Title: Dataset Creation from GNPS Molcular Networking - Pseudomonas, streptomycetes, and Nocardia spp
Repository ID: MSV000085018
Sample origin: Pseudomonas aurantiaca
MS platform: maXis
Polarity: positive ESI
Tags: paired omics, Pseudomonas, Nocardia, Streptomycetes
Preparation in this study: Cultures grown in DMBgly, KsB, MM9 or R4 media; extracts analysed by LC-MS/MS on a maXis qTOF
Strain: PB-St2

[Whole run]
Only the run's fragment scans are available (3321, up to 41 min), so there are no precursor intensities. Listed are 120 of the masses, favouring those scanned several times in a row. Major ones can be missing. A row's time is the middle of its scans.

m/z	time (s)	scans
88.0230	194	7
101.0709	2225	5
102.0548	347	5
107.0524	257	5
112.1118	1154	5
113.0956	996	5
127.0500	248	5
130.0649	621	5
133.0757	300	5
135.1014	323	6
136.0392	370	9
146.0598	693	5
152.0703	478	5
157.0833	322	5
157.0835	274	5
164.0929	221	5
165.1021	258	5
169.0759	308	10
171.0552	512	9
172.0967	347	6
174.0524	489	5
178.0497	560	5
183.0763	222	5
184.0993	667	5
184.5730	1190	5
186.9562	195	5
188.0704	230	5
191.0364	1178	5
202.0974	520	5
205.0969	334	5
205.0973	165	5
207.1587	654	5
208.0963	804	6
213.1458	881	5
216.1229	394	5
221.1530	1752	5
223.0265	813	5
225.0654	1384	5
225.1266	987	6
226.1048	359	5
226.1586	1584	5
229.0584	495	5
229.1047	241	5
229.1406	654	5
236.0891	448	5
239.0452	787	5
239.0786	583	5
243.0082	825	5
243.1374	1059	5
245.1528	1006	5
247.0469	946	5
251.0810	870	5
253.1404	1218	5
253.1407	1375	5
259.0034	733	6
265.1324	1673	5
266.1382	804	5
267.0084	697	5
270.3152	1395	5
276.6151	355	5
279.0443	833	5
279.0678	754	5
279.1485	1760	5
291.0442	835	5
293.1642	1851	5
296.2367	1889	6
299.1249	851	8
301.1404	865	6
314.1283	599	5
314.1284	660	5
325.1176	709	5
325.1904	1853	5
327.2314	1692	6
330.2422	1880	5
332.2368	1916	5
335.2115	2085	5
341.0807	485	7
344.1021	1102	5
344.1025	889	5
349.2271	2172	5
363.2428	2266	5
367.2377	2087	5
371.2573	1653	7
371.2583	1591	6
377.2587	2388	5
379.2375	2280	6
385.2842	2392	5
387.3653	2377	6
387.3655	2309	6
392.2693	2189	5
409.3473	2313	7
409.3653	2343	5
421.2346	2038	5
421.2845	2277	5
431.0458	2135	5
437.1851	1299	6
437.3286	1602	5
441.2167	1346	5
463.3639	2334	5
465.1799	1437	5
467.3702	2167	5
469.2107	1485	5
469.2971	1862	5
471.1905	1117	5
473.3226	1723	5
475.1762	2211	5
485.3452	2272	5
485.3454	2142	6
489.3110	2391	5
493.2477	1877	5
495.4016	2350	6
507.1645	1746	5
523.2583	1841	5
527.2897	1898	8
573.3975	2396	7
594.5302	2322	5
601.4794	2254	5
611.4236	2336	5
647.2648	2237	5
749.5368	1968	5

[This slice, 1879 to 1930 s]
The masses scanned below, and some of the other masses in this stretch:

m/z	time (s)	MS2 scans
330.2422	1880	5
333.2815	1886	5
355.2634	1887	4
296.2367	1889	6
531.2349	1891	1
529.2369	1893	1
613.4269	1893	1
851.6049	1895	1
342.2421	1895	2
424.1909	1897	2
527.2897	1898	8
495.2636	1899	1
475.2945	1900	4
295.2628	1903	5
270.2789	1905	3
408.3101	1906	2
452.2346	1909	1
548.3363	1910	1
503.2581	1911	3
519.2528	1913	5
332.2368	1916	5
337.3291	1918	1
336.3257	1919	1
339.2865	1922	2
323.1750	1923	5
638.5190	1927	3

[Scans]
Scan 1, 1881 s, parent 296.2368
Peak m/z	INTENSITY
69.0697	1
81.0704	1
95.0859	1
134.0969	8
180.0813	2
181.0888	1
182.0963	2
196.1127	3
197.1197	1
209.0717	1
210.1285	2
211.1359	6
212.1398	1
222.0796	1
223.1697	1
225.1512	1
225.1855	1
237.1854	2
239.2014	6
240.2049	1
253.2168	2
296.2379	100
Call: Ion formula probably C21H30N+.
Annotated peaks: 296.2379 = C21H30N+ precursor; 225.1512 = C16H19N+•; 211.1359 = C15H17N+•; 210.1285 = C15H16N+ (C6H14 lost); 197.1197 = C14H15N+•; 196.1127 = C14H14N+; 182.0963 = C13H12N+; 134.0969 = C9H12N+; 95.0859 = C7H11+; 81.0704 = C6H9+; 69.0697 = C5H9+

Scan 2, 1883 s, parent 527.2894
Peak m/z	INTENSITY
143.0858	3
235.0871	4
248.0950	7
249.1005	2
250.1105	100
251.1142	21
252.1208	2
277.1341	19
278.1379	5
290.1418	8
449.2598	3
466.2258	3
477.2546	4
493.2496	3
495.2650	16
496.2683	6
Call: Mass differences fit CH4O to 495.2650. Tentative formulas, best first: C33H39N2O4+ 0.11.

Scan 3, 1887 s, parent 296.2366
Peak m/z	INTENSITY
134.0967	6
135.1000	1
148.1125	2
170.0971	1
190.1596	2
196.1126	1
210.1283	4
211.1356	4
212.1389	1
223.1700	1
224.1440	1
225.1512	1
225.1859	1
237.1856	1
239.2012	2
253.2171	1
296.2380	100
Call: Ion C21H30N+, likely [M+H]+ of C21H29N; structure open. This scan alone may not settle the call.
Annotated peaks: 296.2380 = C21H30N+ precursor; 225.1512 = C16H19N+•; 224.1440 = C16H18N+ (C5H12 lost); 211.1356 = C15H17N+•; 210.1283 = C15H16N+ (C6H14 lost); 196.1126 = C14H14N+; 190.1596 = C13H20N+; 170.0971 = C12H12N+; 148.1125 = C10H14N+; 134.0967 = C9H12N+

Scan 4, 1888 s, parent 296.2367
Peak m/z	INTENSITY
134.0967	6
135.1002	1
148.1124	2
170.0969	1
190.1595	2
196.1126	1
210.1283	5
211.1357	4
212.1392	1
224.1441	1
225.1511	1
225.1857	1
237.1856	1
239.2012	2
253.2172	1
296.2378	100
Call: Ion C21H30N+, likely [M+H]+ of C21H29N; structure open.
Annotated peaks: 296.2378 = C21H30N+ precursor; 225.1511 = C16H19N+•; 224.1441 = C16H18N+ (C5H12 lost); 211.1357 = C15H17N+•; 210.1283 = C15H16N+ (C6H14 lost); 196.1126 = C14H14N+; 190.1595 = C13H20N+; 170.0969 = C12H12N+; 148.1124 = C10H14N+; 134.0967 = C9H12N+

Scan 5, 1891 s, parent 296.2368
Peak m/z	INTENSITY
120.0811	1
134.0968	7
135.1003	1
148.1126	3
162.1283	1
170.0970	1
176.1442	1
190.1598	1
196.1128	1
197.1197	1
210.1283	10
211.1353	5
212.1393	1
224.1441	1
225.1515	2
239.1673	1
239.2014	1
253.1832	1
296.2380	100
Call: Ion C21H30N+, likely [M+H]+ of C21H29N; structure open.
Annotated peaks: 296.2380 = C21H30N+ precursor; 225.1515 = C16H19N+•; 224.1441 = C16H18N+ (C5H12 lost); 211.1353 = C15H17N+•; 210.1283 = C15H16N+ (C6H14 lost); 196.1128 = C14H14N+; 190.1598 = C13H20N+; 176.1442 = C12H18N+; 170.0970 = C12H12N+; 162.1283 = C11H16N+; 148.1126 = C10H14N+; 134.0968 = C9H12N+; 120.0811 = C8H10N+

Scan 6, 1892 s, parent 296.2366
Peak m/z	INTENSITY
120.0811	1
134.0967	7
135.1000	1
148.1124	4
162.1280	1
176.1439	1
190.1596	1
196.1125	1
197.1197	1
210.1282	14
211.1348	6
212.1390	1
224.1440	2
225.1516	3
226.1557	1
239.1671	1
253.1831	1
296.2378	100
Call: Ion C21H30N+, likely [M+H]+ of C21H29N; structure open.
Annotated peaks: 296.2378 = C21H30N+ precursor; 225.1516 = C16H19N+•; 224.1440 = C16H18N+ (C5H12 lost); 211.1348 = C15H17N+•; 210.1282 = C15H16N+ (C6H14 lost); 196.1125 = C14H14N+; 190.1596 = C13H20N+; 176.1439 = C12H18N+; 162.1280 = C11H16N+; 148.1124 = C10H14N+; 134.0967 = C9H12N+; 120.0811 = C8H10N+

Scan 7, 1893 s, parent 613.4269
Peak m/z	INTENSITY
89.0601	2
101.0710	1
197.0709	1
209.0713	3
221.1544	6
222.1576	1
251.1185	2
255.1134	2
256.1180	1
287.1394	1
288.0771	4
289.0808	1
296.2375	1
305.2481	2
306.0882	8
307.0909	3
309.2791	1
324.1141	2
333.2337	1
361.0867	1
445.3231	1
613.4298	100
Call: Fragments with one fitting formula: 101.0710 C4H9N2O+, 89.0601 C4H9O2+.

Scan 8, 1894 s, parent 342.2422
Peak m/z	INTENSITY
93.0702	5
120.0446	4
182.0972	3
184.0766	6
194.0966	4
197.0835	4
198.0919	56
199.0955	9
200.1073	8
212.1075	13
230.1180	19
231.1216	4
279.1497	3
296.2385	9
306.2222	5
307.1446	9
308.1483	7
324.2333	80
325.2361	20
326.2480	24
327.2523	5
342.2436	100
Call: Ion C22H32NO2+, likely [M+H]+ of C22H31NO2; structure open.
Annotated peaks: 342.2436 = C22H32NO2+ precursor; 324.2333 = C22H30NO+ (H2O lost); 306.2222 = C22H28N+ (2 H2O lost); 296.2385 = C21H30N+ (CH2O2 lost); 230.1180 = C14H16NO2+; 212.1075 = C14H14NO+; 200.1073 = C13H14NO+; 198.0919 = C13H12NO+; 184.0766 = C12H10NO+; 120.0446 = C7H6NO+; 93.0702 = C7H9+

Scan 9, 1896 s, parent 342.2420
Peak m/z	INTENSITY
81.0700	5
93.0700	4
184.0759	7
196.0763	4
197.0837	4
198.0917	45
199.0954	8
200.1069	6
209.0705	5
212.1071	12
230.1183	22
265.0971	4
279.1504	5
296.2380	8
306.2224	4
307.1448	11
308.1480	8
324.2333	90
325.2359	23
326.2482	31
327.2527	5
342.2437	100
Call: Ion C22H32NO2+, likely [M+H]+ of C22H31NO2; structure open.
Annotated peaks: 342.2437 = C22H32NO2+ precursor; 324.2333 = C22H30NO+ (H2O lost); 306.2224 = C22H28N+ (2 H2O lost); 296.2380 = C21H30N+ (CH2O2 lost); 230.1183 = C14H16NO2+; 212.1071 = C14H14NO+; 200.1069 = C13H14NO+; 198.0917 = C13H12NO+; 184.0759 = C12H10NO+; 93.0700 = C7H9+; 81.0700 = C6H9+

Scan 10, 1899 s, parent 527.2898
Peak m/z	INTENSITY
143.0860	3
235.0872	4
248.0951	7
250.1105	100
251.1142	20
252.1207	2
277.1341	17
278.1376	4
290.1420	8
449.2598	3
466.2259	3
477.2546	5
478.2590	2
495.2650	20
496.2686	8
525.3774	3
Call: Mass differences fit CH4O to 495.2650. Tentative formulas, best first: C33H39N2O4+ 0.10.

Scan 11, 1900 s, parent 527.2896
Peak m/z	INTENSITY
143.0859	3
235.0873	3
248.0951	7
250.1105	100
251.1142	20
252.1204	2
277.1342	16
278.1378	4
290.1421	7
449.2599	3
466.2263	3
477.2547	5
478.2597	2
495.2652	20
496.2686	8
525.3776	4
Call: Mass differences fit CH4O to 495.2652. Tentative formulas, best first: C33H39N2O4+ 0.11.

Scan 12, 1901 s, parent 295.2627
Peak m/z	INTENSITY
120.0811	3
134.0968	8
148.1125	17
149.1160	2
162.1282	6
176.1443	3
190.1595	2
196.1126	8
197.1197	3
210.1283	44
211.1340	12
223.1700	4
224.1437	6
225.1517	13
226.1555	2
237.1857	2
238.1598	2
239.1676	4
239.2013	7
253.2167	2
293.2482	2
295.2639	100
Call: Ion C19H35O2+, likely [M+H]+ of C19H34O2; structure open.

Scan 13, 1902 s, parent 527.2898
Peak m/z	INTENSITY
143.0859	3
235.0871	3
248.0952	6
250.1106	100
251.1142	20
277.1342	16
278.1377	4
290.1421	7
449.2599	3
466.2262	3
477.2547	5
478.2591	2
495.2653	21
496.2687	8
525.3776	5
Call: Mass differences fit CH4O to 495.2653. Tentative formulas, best first: C33H39N2O4+ 0.10.

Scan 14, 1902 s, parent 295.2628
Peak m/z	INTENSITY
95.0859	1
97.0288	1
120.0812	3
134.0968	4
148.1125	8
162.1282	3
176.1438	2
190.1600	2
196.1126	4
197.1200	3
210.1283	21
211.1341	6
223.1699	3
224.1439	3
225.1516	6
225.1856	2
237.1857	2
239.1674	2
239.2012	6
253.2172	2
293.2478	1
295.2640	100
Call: Mass differences fit C4H8 to 239.2012. Fragments with one fitting formula: 95.0859 C7H11+.

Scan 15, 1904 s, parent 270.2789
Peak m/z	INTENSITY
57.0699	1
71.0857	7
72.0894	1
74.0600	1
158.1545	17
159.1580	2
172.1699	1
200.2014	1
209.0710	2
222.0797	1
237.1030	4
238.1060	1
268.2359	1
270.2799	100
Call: Ion C17H36NO+, likely [M+H]+ of C17H35NO; structure open.
Chance of each structure for C17H35NO [M+H]+: N,N-bis(2-ethylhexyl)formamide, CCCCC(CC)CN(C=O)CC(CC)CCCC: 0.14; N,N-dioctylformamide, CCCCCCCCN(C=O)CCCCCCCC: 0.06; N-octylnonanamide, CCCCCCCCNC(=O)CCCCCCCC: 0.04; something else: 0.76
Annotated peaks: 270.2799 = C17H36NO+ precursor; 200.2014 = C12H26NO+ (C5H10 lost); 158.1545 = C9H20NO+; 74.0600 = C3H8NO+; 71.0857 = C5H11+; 57.0699 = C4H9+

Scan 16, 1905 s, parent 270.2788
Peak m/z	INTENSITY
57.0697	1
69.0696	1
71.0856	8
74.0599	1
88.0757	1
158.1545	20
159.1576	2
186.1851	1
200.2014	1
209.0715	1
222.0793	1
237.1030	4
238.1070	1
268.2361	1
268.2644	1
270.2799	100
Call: Ion C17H36NO+, likely [M+H]+ of C17H35NO; structure open.
Chance of each structure for C17H35NO [M+H]+: N,N-bis(2-ethylhexyl)formamide, CCCCC(CC)CN(C=O)CC(CC)CCCC: 0.14; N,N-dioctylformamide, CCCCCCCCN(C=O)CCCCCCCC: 0.06; N-octylnonanamide, CCCCCCCCNC(=O)CCCCCCCC: 0.04; something else: 0.76
Annotated peaks: 270.2799 = C17H36NO+ precursor; 200.2014 = C12H26NO+ (C5H10 lost); 158.1545 = C9H20NO+; 74.0599 = C3H8NO+; 71.0856 = C5H11+

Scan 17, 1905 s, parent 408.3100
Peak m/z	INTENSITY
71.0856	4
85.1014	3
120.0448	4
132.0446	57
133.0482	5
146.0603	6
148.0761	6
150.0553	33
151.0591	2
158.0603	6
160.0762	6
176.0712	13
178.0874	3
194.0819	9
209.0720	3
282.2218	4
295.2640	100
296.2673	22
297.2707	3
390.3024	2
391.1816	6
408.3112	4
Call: Ion C24H42NO4+, likely [M+H]+ of C24H41NO4; structure open. Likely class: Benzene and substituted derivatives.
Chance of each structure for C24H41NO4 [M+H]+: CCCCCCCCCCCCCCOCC(O)CNc1ccccc1C(=O)O (in silico): 0.16; something else: 0.84
Annotated peaks: 408.3112 = C24H42NO4+ precursor; 295.2640 = C19H35O2+; 194.0819 = C10H12NO3+; 176.0712 = C10H10NO2+; 160.0762 = C10H10NO+; 158.0603 = C10H8NO+; 150.0553 = C8H8NO2+; 148.0761 = C9H10NO+; 146.0603 = C9H8NO+; 132.0446 = C8H6NO+; 120.0448 = C7H6NO+

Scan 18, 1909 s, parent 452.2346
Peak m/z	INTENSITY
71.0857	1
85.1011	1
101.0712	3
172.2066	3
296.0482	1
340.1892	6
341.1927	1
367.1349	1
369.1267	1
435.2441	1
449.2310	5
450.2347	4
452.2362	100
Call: Fragments with one fitting formula: 172.2066 C11H26N+, 101.0712 C4H9N2O+, 85.1011 C6H13+, 71.0857 C5H11+.

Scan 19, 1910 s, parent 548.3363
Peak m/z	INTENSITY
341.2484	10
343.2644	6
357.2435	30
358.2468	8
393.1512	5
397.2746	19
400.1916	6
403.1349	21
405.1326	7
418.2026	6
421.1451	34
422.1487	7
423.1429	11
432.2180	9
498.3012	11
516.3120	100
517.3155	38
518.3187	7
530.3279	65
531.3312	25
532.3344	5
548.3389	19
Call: Ion formula probably C34H46NO5+.
Annotated peaks: 548.3389 = C34H46NO5+ precursor; 530.3279 = C34H44NO4+ (H2O lost); 516.3120 = C33H42NO4+ (CH4O lost); 498.3012 = C33H40NO3+; 432.2180 = C27H30NO4+; 418.2026 = C26H28NO4+; 397.2746 = C26H37O3+; 357.2435 = C23H33O3+; 343.2644 = C23H35O2+; 341.2484 = C23H33O2+

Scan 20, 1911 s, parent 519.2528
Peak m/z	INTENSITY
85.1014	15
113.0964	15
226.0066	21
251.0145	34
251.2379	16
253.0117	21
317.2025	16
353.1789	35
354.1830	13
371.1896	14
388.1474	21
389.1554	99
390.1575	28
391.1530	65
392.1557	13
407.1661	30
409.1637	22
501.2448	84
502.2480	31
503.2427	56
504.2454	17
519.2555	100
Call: Mass differences fit H2O to 501.2448. Fragments with one fitting formula: 85.1014 C6H13+.

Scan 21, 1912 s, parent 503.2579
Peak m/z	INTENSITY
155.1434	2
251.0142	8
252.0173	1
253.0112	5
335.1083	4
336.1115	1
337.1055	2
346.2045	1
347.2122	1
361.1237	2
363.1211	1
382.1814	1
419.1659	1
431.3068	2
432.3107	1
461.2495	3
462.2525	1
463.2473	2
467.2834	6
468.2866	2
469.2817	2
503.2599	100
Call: Mass differences fit HCl to 467.2834, C2H2O to 461.2495.

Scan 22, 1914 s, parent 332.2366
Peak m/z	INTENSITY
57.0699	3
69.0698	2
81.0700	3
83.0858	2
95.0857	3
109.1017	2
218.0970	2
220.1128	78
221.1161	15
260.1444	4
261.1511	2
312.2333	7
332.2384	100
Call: Ion C24H30N+, likely [M+H]+ of C24H29N; structure open.
Chance of each structure for C24H29N [M+H]+: N-[4-(2,4,4-trimethylpentan-2-yl)phenyl]naphthalen-1-amine, CC(C)(C)CC(C)(C)c1ccc(Nc2cccc3ccccc23)cc1: 0.18; something else: 0.82
Annotated peaks: 332.2384 = C24H30N+ precursor; 260.1444 = C19H18N+ (C5H12 lost); 220.1128 = C16H14N+

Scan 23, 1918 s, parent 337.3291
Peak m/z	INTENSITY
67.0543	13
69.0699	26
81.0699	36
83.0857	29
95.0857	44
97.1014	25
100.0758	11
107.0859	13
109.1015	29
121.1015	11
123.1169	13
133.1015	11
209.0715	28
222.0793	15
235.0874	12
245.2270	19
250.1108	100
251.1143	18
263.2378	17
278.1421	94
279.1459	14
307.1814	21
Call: Ion formula probably C22H42NO+. What was isolated is the M+1 isotope of that ion.

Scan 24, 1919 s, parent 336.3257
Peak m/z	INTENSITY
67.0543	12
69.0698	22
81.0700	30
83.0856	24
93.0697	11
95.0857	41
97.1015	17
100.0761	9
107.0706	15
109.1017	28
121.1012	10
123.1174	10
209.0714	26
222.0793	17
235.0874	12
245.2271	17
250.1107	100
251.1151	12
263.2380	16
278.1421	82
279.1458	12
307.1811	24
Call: Ion formula probably C22H42NO+. Much of the strong signal is not assigned to this ion.

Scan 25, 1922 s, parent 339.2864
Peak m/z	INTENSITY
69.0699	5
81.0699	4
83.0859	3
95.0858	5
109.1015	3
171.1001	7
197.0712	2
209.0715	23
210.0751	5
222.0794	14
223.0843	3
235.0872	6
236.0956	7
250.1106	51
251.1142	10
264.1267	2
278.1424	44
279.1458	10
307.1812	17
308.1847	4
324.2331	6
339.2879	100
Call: Fragments with one fitting formula: 109.1015 C8H13+, 95.0858 C7H11+, 83.0859 C6H11+, 81.0699 C6H9+, 69.0699 C5H9+.

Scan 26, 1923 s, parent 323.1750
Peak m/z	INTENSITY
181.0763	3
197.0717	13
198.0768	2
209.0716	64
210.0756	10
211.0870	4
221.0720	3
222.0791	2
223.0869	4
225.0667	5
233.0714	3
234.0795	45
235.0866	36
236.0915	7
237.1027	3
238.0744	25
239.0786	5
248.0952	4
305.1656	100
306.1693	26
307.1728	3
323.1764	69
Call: Ion C20H23N2O2+, likely [M+H]+ of C20H22N2O2; structure open. Likely class: Diazanaphthalenes.
Annotated peaks: 323.1764 = C20H23N2O2+ precursor; 305.1656 = C20H21N2O+ (H2O lost); 238.0744 = C14H10N2O2+•; 235.0866 = C15H11N2O+ (C5H12O lost); 234.0795 = C15H10N2O+•; 225.0667 = C13H9N2O2+ (C7H14 lost); 223.0869 = C14H11N2O+; 211.0870 = C13H11N2O+; 209.0716 = C13H9N2O+; 197.0717 = C12H9N2O+

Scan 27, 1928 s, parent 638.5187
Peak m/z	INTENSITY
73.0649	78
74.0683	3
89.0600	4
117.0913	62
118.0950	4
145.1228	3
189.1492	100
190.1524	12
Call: Ion formula probably C34H72NO9+.
Annotated peaks: 189.1492 = C10H21O3+; 117.0913 = C6H13O2+; 73.0649 = C4H9O+

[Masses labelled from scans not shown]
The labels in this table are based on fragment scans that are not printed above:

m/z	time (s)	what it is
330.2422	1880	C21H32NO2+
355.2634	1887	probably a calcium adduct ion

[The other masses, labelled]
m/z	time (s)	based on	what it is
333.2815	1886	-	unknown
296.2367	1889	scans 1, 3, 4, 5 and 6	probably C21H29N [M+H]+
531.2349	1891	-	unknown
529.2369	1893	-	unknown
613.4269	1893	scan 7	unknown
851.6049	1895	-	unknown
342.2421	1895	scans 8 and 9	probably C22H31NO2 [M+H]+
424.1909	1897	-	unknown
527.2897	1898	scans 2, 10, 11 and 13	unknown
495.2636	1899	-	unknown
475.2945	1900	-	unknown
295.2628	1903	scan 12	probably C19H34O2 [M+H]+
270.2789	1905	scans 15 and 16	probably C17H35NO [M+H]+
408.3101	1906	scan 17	probably C24H41NO4 [M+H]+
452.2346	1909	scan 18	unknown
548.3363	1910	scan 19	tentatively C34H46NO5+
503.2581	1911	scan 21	unknown
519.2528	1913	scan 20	unknown
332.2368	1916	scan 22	probably C24H29N [M+H]+
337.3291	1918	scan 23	perhaps an isotope peak of C22H42NO+
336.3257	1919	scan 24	tentatively C22H42NO+ (the spectrum may be mixed)
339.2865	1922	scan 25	unknown
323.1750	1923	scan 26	probably C20H22N2O2 [M+H]+
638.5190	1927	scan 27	tentatively C34H72NO9+